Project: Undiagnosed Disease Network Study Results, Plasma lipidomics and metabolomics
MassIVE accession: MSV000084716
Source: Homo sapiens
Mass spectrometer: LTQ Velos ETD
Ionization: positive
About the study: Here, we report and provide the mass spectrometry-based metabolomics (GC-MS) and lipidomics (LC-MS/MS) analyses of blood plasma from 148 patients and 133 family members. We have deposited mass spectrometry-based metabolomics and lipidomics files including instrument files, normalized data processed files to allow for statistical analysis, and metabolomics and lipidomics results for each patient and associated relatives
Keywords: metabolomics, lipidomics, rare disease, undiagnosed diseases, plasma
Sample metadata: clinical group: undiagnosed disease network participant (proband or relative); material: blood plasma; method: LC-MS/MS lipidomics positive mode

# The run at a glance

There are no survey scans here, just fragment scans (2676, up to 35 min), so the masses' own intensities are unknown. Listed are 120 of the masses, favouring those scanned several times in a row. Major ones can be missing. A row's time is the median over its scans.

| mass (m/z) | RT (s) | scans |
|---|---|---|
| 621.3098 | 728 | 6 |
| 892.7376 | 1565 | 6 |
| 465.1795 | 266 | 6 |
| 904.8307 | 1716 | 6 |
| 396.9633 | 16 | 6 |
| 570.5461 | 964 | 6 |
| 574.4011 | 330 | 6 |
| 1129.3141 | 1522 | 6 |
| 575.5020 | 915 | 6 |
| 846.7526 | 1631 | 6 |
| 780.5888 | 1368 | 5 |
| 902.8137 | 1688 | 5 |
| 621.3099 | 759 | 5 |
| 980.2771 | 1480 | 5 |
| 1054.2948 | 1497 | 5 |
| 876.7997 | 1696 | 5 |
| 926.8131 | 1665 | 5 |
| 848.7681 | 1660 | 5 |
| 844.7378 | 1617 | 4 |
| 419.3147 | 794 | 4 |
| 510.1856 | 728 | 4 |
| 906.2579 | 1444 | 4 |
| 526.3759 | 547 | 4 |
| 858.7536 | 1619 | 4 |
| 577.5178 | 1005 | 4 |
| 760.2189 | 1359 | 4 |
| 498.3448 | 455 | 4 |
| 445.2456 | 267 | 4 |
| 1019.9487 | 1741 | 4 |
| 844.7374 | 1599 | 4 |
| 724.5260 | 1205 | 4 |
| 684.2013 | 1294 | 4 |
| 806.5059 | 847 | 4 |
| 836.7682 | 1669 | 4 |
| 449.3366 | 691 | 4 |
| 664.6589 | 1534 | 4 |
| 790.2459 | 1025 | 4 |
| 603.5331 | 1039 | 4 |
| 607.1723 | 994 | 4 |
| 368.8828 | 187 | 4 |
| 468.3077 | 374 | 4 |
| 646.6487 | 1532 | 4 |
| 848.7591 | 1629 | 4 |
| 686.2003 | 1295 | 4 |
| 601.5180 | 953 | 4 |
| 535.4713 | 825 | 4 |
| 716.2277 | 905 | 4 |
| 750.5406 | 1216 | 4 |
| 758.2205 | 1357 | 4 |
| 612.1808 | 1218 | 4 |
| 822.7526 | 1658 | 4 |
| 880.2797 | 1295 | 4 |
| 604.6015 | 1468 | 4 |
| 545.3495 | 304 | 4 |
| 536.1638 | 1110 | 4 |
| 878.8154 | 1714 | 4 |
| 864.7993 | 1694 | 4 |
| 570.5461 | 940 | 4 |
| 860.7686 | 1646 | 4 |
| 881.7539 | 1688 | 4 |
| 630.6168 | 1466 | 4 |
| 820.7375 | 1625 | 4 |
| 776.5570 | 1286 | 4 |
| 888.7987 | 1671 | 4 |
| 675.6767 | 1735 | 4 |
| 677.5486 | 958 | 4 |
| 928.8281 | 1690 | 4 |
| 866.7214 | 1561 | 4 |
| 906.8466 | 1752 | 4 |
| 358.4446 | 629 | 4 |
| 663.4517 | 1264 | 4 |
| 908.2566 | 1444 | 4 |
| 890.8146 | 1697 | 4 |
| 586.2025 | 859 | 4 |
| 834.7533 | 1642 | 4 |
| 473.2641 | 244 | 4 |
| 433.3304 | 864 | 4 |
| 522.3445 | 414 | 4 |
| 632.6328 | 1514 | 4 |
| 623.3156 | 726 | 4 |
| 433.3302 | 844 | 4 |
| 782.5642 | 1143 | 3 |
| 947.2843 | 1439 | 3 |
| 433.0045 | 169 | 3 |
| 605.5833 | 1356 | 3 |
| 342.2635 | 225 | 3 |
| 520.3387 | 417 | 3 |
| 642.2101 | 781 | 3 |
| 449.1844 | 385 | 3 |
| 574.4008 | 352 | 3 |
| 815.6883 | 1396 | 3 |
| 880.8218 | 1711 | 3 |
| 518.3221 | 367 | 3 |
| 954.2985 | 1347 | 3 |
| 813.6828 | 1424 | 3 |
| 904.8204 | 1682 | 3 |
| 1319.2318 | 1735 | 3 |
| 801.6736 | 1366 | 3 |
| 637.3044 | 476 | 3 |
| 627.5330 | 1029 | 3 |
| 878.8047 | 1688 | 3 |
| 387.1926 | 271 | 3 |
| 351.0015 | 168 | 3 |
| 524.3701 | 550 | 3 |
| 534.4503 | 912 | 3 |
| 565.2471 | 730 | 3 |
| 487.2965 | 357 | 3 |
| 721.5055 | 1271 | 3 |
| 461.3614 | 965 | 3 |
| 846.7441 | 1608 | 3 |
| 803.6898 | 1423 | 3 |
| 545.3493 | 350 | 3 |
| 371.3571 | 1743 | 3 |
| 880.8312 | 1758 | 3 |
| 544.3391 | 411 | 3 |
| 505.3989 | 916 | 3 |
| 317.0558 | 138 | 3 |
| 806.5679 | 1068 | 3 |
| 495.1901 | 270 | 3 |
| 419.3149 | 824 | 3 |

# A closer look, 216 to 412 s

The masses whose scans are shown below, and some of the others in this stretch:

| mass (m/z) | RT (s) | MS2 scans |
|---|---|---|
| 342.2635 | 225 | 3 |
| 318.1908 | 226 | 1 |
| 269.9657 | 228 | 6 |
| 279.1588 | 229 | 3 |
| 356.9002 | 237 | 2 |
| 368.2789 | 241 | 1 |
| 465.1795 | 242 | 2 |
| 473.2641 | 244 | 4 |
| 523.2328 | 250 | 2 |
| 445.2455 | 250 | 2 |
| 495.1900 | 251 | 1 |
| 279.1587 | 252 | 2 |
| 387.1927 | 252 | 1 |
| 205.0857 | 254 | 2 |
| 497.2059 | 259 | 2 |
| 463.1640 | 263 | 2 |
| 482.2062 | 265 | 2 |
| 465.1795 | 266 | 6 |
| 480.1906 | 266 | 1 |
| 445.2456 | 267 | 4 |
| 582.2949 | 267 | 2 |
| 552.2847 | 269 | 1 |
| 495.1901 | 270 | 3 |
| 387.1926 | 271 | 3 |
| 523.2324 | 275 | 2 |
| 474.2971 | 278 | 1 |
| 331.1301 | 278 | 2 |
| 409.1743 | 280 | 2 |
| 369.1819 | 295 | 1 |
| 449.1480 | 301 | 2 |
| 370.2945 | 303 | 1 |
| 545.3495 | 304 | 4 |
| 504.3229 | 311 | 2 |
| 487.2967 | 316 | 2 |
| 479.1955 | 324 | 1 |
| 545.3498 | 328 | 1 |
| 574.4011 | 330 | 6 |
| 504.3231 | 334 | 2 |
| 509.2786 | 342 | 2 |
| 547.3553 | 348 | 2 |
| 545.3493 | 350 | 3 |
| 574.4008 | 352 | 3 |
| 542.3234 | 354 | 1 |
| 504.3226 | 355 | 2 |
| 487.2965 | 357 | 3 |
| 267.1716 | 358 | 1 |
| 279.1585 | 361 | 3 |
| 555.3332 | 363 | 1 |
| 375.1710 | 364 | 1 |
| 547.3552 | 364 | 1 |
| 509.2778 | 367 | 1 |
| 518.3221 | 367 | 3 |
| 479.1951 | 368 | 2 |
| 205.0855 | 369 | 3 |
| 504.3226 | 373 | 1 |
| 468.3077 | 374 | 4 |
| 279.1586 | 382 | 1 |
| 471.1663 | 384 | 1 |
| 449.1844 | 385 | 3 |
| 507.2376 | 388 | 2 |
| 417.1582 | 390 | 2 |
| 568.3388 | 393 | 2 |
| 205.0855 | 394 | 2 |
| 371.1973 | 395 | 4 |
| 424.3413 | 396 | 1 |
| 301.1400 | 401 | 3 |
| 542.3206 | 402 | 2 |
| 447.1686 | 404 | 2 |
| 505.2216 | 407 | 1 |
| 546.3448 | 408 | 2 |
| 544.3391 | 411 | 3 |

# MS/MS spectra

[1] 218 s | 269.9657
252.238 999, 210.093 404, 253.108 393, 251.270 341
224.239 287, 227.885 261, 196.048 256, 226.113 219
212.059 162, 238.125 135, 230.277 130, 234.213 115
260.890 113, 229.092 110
Reads as inorganic or metal-containing ion. A better scan would help confirm this. Confidence 0.78.

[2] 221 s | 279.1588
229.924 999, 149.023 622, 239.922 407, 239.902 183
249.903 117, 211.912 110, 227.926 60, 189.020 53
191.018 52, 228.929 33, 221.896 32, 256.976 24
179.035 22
Best ion formula, uncertain: C16H23O4+. Some main peaks are unassigned, so the spectrum may be mixed.

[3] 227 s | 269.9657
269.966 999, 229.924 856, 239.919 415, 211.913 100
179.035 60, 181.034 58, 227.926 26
Reads as inorganic or metal-containing ion. Confidence 0.80.

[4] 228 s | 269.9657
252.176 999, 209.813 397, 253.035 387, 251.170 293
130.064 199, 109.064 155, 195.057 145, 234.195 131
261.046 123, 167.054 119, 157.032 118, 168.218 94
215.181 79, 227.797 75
Reads as inorganic or metal-containing ion. A better scan would help confirm this. Confidence 0.78.

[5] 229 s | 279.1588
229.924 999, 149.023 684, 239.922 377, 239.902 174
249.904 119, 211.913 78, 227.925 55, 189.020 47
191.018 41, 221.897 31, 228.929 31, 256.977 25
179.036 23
Best ion formula, uncertain: C16H23O4+. Some main peaks are unassigned, so the spectrum may be mixed.

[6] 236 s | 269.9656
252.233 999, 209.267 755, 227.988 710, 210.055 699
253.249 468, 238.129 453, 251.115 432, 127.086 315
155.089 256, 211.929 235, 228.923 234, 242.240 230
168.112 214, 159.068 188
Reads as inorganic or metal-containing ion. A better scan would help confirm this. Confidence 0.78.

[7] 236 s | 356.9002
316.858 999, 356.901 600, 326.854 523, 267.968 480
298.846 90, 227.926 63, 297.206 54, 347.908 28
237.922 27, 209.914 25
Reads as inorganic or metal-containing ion. Confidence 0.80.

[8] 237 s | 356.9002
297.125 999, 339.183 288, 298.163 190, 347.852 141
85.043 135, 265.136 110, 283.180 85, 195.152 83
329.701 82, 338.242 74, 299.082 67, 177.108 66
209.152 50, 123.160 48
Reads as inorganic or metal-containing ion. A better scan would help confirm this. Confidence 0.78.

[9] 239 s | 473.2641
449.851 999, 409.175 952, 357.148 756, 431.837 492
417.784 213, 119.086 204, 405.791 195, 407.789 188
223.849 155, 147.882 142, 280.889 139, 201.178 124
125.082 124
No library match. No formula scored well. Low-mass fragments fit 125.082 C5H9N4+, 119.086 C9H11+.

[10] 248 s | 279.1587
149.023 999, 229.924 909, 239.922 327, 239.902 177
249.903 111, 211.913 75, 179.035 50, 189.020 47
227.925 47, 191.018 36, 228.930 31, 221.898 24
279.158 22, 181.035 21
[M+H]+ of C16H22O4; a weak lead is Dibutyl phthalate, CCCCOC(=O)c1ccccc1C(=O)OCCCC or something close to it. Some main peaks are unassigned, so the spectrum may be mixed.

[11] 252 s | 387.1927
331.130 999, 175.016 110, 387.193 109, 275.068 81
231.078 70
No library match. Candidate ion formulas, none certain: C19H32O6P+ 0.36. Losses from the precursor: C4H8 to 331.130.

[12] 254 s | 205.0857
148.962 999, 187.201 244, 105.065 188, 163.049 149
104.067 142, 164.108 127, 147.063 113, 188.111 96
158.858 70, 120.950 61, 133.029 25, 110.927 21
Best ion formula, uncertain: C12H13O3+. A better scan would help confirm this. Some main peaks are unassigned, so the spectrum may be mixed.

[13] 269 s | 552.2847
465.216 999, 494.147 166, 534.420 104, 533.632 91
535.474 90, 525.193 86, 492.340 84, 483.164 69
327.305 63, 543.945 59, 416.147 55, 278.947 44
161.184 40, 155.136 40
Best ion formula, uncertain: C34H38N3O4+. Confidence 0.52.
Assigned peaks:
- m/z 465.216 C30H29N2O3+ (loss of C4H9NO)

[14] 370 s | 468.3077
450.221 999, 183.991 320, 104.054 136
Best ion formula, uncertain: C22H47NO7P+. A better scan would help confirm this. Some main peaks are unassigned, so the spectrum may be mixed.

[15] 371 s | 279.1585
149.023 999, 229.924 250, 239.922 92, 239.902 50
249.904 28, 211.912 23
C16H23O4+; most likely C16H22O4 as [M+H]+. No structure assigned. Confidence 0.92. Class: Benzene and substituted derivatives.
Assigned peaks:
- m/z 149.023 C8H5O3+

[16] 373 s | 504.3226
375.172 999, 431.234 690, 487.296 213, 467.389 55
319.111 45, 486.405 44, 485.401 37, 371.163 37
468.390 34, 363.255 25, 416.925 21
Best ion formula, uncertain: C29H47NO4P+. Confidence 0.59.
Assigned peaks:
- m/z 487.296 C29H44O4P+ (loss of NH3)
- m/z 431.234 C25H36O4P+ (loss of C4H11N)
- m/z 375.172 C21H28O4P+
Chance of each structure for C29H43O4P [M+NH4]+:
- CC(C)(C)c1cc2c(c(C(C)(C)C)c1)OP(=O)(O)Oc1c(cc(C(C)(C)C)cc1C(C)(C)C)C2 47%
- something else 53%

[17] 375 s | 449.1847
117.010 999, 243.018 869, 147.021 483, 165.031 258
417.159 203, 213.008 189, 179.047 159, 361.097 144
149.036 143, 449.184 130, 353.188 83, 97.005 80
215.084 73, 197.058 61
Best ion formula, uncertain: C20H35O7P2+. Confidence 0.58.
Assigned peaks:
- m/z 449.184 precursor
- m/z 417.159 C19H31O6P2+ (loss of CH4O)
- m/z 361.097 C15H23O6P2+ (loss of C5H12O)
- m/z 353.188 C19H30O4P+ (loss of CH5O3P)
- m/z 243.018 C6H13O6P2+
- m/z 215.084 C10H16O3P+
- m/z 213.008 C5H11O5P2+
- m/z 179.047 C6H12O4P+
- m/z 165.031 C5H10O4P+
- m/z 149.036 C5H10O3P+
- m/z 147.021 C5H8O3P+
- m/z 97.005 CH6O3P+

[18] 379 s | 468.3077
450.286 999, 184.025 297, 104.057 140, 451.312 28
Ion formula C22H47NO7P+; adduct and structure open. A better scan would help confirm this. Some main peaks are unassigned, so the spectrum may be mixed.

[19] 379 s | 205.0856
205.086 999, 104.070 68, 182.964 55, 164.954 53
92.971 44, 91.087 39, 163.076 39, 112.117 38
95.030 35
Best ion formula, uncertain: C12H13O3+. A better scan would help confirm this.

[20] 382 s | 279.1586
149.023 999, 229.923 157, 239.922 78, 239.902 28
C16H23O4+; most likely C16H22O4 as [M+H]+. No structure assigned. Confidence 0.92. Class: Benzene and substituted derivatives.
Assigned peaks:
- m/z 149.023 C8H5O3+

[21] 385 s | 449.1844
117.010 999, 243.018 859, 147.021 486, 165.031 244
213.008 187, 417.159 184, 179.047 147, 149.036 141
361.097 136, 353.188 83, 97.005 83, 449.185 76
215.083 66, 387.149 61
Best ion formula, uncertain: C20H35O7P2+. Confidence 0.58.
Assigned peaks:
- m/z 449.185 precursor
- m/z 417.159 C19H31O6P2+ (loss of CH4O)
- m/z 387.149 C18H29O5P2+ (loss of C2H6O2)
- m/z 361.097 C15H23O6P2+ (loss of C5H12O)
- m/z 353.188 C19H30O4P+ (loss of CH5O3P)
- m/z 243.018 C6H13O6P2+
- m/z 215.083 C10H16O3P+
- m/z 213.008 C5H11O5P2+
- m/z 179.047 C6H12O4P+
- m/z 165.031 C5H10O4P+
- m/z 149.036 C5H10O3P+
- m/z 147.021 C5H8O3P+
- m/z 97.005 CH6O3P+

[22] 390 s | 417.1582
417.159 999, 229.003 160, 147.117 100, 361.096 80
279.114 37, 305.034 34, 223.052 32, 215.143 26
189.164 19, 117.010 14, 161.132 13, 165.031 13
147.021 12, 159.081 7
[M+H]+ of C19H30O6P2; a weak lead is CC(C)(C)c1ccc(OP2OCC3(COP(O)OC3)CO2)c(C(C)(C)C)c1 or something close to it. Confidence 0.51.
Assigned peaks:
- m/z 417.159 precursor
- m/z 361.096 C15H23O6P2+ (loss of C4H8)
- m/z 305.034 C11H15O6P2+
- m/z 279.114 C15H20O3P+
- m/z 229.003 C5H11O6P2+
- m/z 223.052 C11H12O3P+
- m/z 215.143 C15H19O+
- m/z 189.164 C14H21+
- m/z 161.132 C12H17+
- m/z 159.081 C11H11O+
- m/z 147.117 C11H15+
- m/z 147.021 C5H8O3P+
Chance of each structure for C19H30O6P2 [M+H]+:
- CC(C)(C)c1ccc(OP2OCC3(COP(O)OC3)CO2)c(C(C)(C)C)c1 35%
- something else 65%

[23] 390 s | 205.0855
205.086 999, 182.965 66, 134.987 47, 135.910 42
Best ion formula, uncertain: C12H13O3+.

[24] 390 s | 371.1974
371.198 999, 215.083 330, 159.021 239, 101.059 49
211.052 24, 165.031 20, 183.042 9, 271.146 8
Reads as metal adduct ion. Confidence 0.51.

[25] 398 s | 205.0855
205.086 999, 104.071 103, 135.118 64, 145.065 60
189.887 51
Best ion formula, uncertain: C12H13O3+.

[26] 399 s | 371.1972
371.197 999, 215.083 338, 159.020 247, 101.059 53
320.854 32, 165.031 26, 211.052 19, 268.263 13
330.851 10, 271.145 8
Reads as metal adduct ion. Confidence 0.51.

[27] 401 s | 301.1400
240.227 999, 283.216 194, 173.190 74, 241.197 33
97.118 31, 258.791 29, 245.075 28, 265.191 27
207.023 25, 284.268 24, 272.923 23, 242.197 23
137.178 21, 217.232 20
Best ion formula, uncertain: C16H22NaO4+. A better scan would help confirm this. Some main peaks are unassigned, so the spectrum may be mixed.

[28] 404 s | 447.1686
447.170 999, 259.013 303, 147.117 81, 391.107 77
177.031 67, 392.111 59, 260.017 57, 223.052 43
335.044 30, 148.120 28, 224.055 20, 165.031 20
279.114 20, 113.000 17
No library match. No formula scored well. Losses from the precursor: C4H8 to 391.107. Low-mass fragments fit 147.117 C11H15+.

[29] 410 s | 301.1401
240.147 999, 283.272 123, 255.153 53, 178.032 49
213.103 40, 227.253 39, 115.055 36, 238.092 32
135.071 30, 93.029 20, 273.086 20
Best ion formula, uncertain: C16H22NaO4+. Confidence 0.71.
Assigned peaks:
- m/z 240.147 C15H21NaO+•

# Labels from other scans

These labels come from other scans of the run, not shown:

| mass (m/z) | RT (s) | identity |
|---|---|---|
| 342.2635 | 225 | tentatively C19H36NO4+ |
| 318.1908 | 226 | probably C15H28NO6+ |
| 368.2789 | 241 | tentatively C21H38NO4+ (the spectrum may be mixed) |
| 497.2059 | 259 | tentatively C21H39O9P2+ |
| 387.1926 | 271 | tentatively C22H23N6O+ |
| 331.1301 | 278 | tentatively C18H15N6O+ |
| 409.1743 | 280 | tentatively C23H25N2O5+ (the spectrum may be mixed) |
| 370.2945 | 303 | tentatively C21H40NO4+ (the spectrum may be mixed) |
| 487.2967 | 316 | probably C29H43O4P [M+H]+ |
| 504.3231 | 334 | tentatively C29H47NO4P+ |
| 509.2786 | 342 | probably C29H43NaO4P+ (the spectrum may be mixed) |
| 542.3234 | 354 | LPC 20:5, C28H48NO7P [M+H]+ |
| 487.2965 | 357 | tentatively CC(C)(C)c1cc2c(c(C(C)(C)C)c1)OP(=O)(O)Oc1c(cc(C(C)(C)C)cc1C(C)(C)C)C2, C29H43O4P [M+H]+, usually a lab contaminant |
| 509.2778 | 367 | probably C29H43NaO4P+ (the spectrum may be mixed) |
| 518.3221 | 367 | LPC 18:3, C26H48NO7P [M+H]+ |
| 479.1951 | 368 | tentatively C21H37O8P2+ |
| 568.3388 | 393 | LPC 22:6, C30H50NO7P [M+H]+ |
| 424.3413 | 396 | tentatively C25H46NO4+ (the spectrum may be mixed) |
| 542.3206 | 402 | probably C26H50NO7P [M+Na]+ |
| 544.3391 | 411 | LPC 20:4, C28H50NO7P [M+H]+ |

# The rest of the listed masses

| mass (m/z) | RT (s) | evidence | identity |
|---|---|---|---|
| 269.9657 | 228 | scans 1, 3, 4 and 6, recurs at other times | probably an inorganic or metal-containing ion (perhaps background, or a peak's tail) |
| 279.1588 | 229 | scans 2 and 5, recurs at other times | tentatively C16H23O4+ (the spectrum may be mixed) (perhaps background, or a peak's tail) |
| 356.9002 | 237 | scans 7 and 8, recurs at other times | probably an inorganic or metal-containing ion (perhaps background, or a peak's tail) |
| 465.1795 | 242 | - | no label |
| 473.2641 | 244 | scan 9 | no label |
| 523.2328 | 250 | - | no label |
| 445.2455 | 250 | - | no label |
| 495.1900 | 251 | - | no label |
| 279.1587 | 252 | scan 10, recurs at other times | tentatively Dibutyl phthalate or an isomer, C16H22O4 [M+H]+ (the spectrum may be mixed), usually a lab contaminant (perhaps background, or a peak's tail) |
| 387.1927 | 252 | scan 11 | no label |
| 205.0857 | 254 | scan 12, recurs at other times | tentatively C12H13O3+ (the spectrum may be mixed) (perhaps background, or a peak's tail) |
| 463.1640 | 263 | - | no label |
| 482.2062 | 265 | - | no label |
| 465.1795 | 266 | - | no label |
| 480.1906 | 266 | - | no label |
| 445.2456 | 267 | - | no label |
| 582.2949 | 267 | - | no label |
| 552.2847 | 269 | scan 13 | tentatively C34H38N3O4+ |
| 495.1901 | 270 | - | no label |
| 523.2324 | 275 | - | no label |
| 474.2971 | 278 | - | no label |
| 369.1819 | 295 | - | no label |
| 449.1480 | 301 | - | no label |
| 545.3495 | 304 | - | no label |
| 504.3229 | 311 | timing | probably [M+NH4]+ of the molecule that gives 487.2967 (C29H43O4P) |
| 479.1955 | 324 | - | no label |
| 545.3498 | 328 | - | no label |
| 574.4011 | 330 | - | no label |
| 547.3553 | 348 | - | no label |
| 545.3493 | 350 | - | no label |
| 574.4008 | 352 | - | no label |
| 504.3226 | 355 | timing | probably [M+NH4]+ of the molecule that gives 487.2965 (C29H43O4P), usually a lab contaminant |
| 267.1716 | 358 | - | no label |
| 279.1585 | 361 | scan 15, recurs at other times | probably C16H22O4 [M+H]+ (perhaps background, or a peak's tail) |
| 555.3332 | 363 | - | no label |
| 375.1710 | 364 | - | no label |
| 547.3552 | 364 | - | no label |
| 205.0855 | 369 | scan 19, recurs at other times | tentatively C12H13O3+ (perhaps background, or a peak's tail) |
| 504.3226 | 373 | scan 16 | tentatively C29H47NO4P+ |
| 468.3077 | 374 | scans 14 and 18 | tentatively C22H47NO7P+ (the spectrum may be mixed) |
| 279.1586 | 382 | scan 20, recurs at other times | probably C16H22O4 [M+H]+ (perhaps background, or a peak's tail) |
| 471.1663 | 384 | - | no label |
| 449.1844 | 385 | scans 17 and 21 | tentatively C20H35O7P2+ |
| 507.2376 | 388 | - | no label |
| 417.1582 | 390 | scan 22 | tentatively CC(C)(C)c1ccc(OP2OCC3(COP(O)OC3)CO2)c(C(C)(C)C)c1 or an isomer, C19H30O6P2 [M+H]+, usually a lab contaminant |
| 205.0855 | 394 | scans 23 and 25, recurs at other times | tentatively C12H13O3+ (perhaps background, or a peak's tail) |
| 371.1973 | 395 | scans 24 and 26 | probably a metal adduct ion |
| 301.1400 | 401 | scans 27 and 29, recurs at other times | tentatively C16H22NaO4+ (the spectrum may be mixed) (perhaps background, or a peak's tail) |
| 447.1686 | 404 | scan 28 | no label |
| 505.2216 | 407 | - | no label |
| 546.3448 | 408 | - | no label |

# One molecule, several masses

- At 316 s, 2 masses probably come from one molecule, C29H43O4P: 487.2967 [M+H]+ and 504.3229 [M+NH4]+.
- At 357 s, 2 masses probably come from one molecule, tentatively CC(C)(C)c1cc2c(c(C(C)(C)C)c1)OP(=O)(O)Oc1c(cc(C(C)(C)C)cc1C(C)(C)C)C2 (C29H43O4P), usually a lab contaminant: 487.2965 [M+H]+ and 504.3226 [M+NH4]+.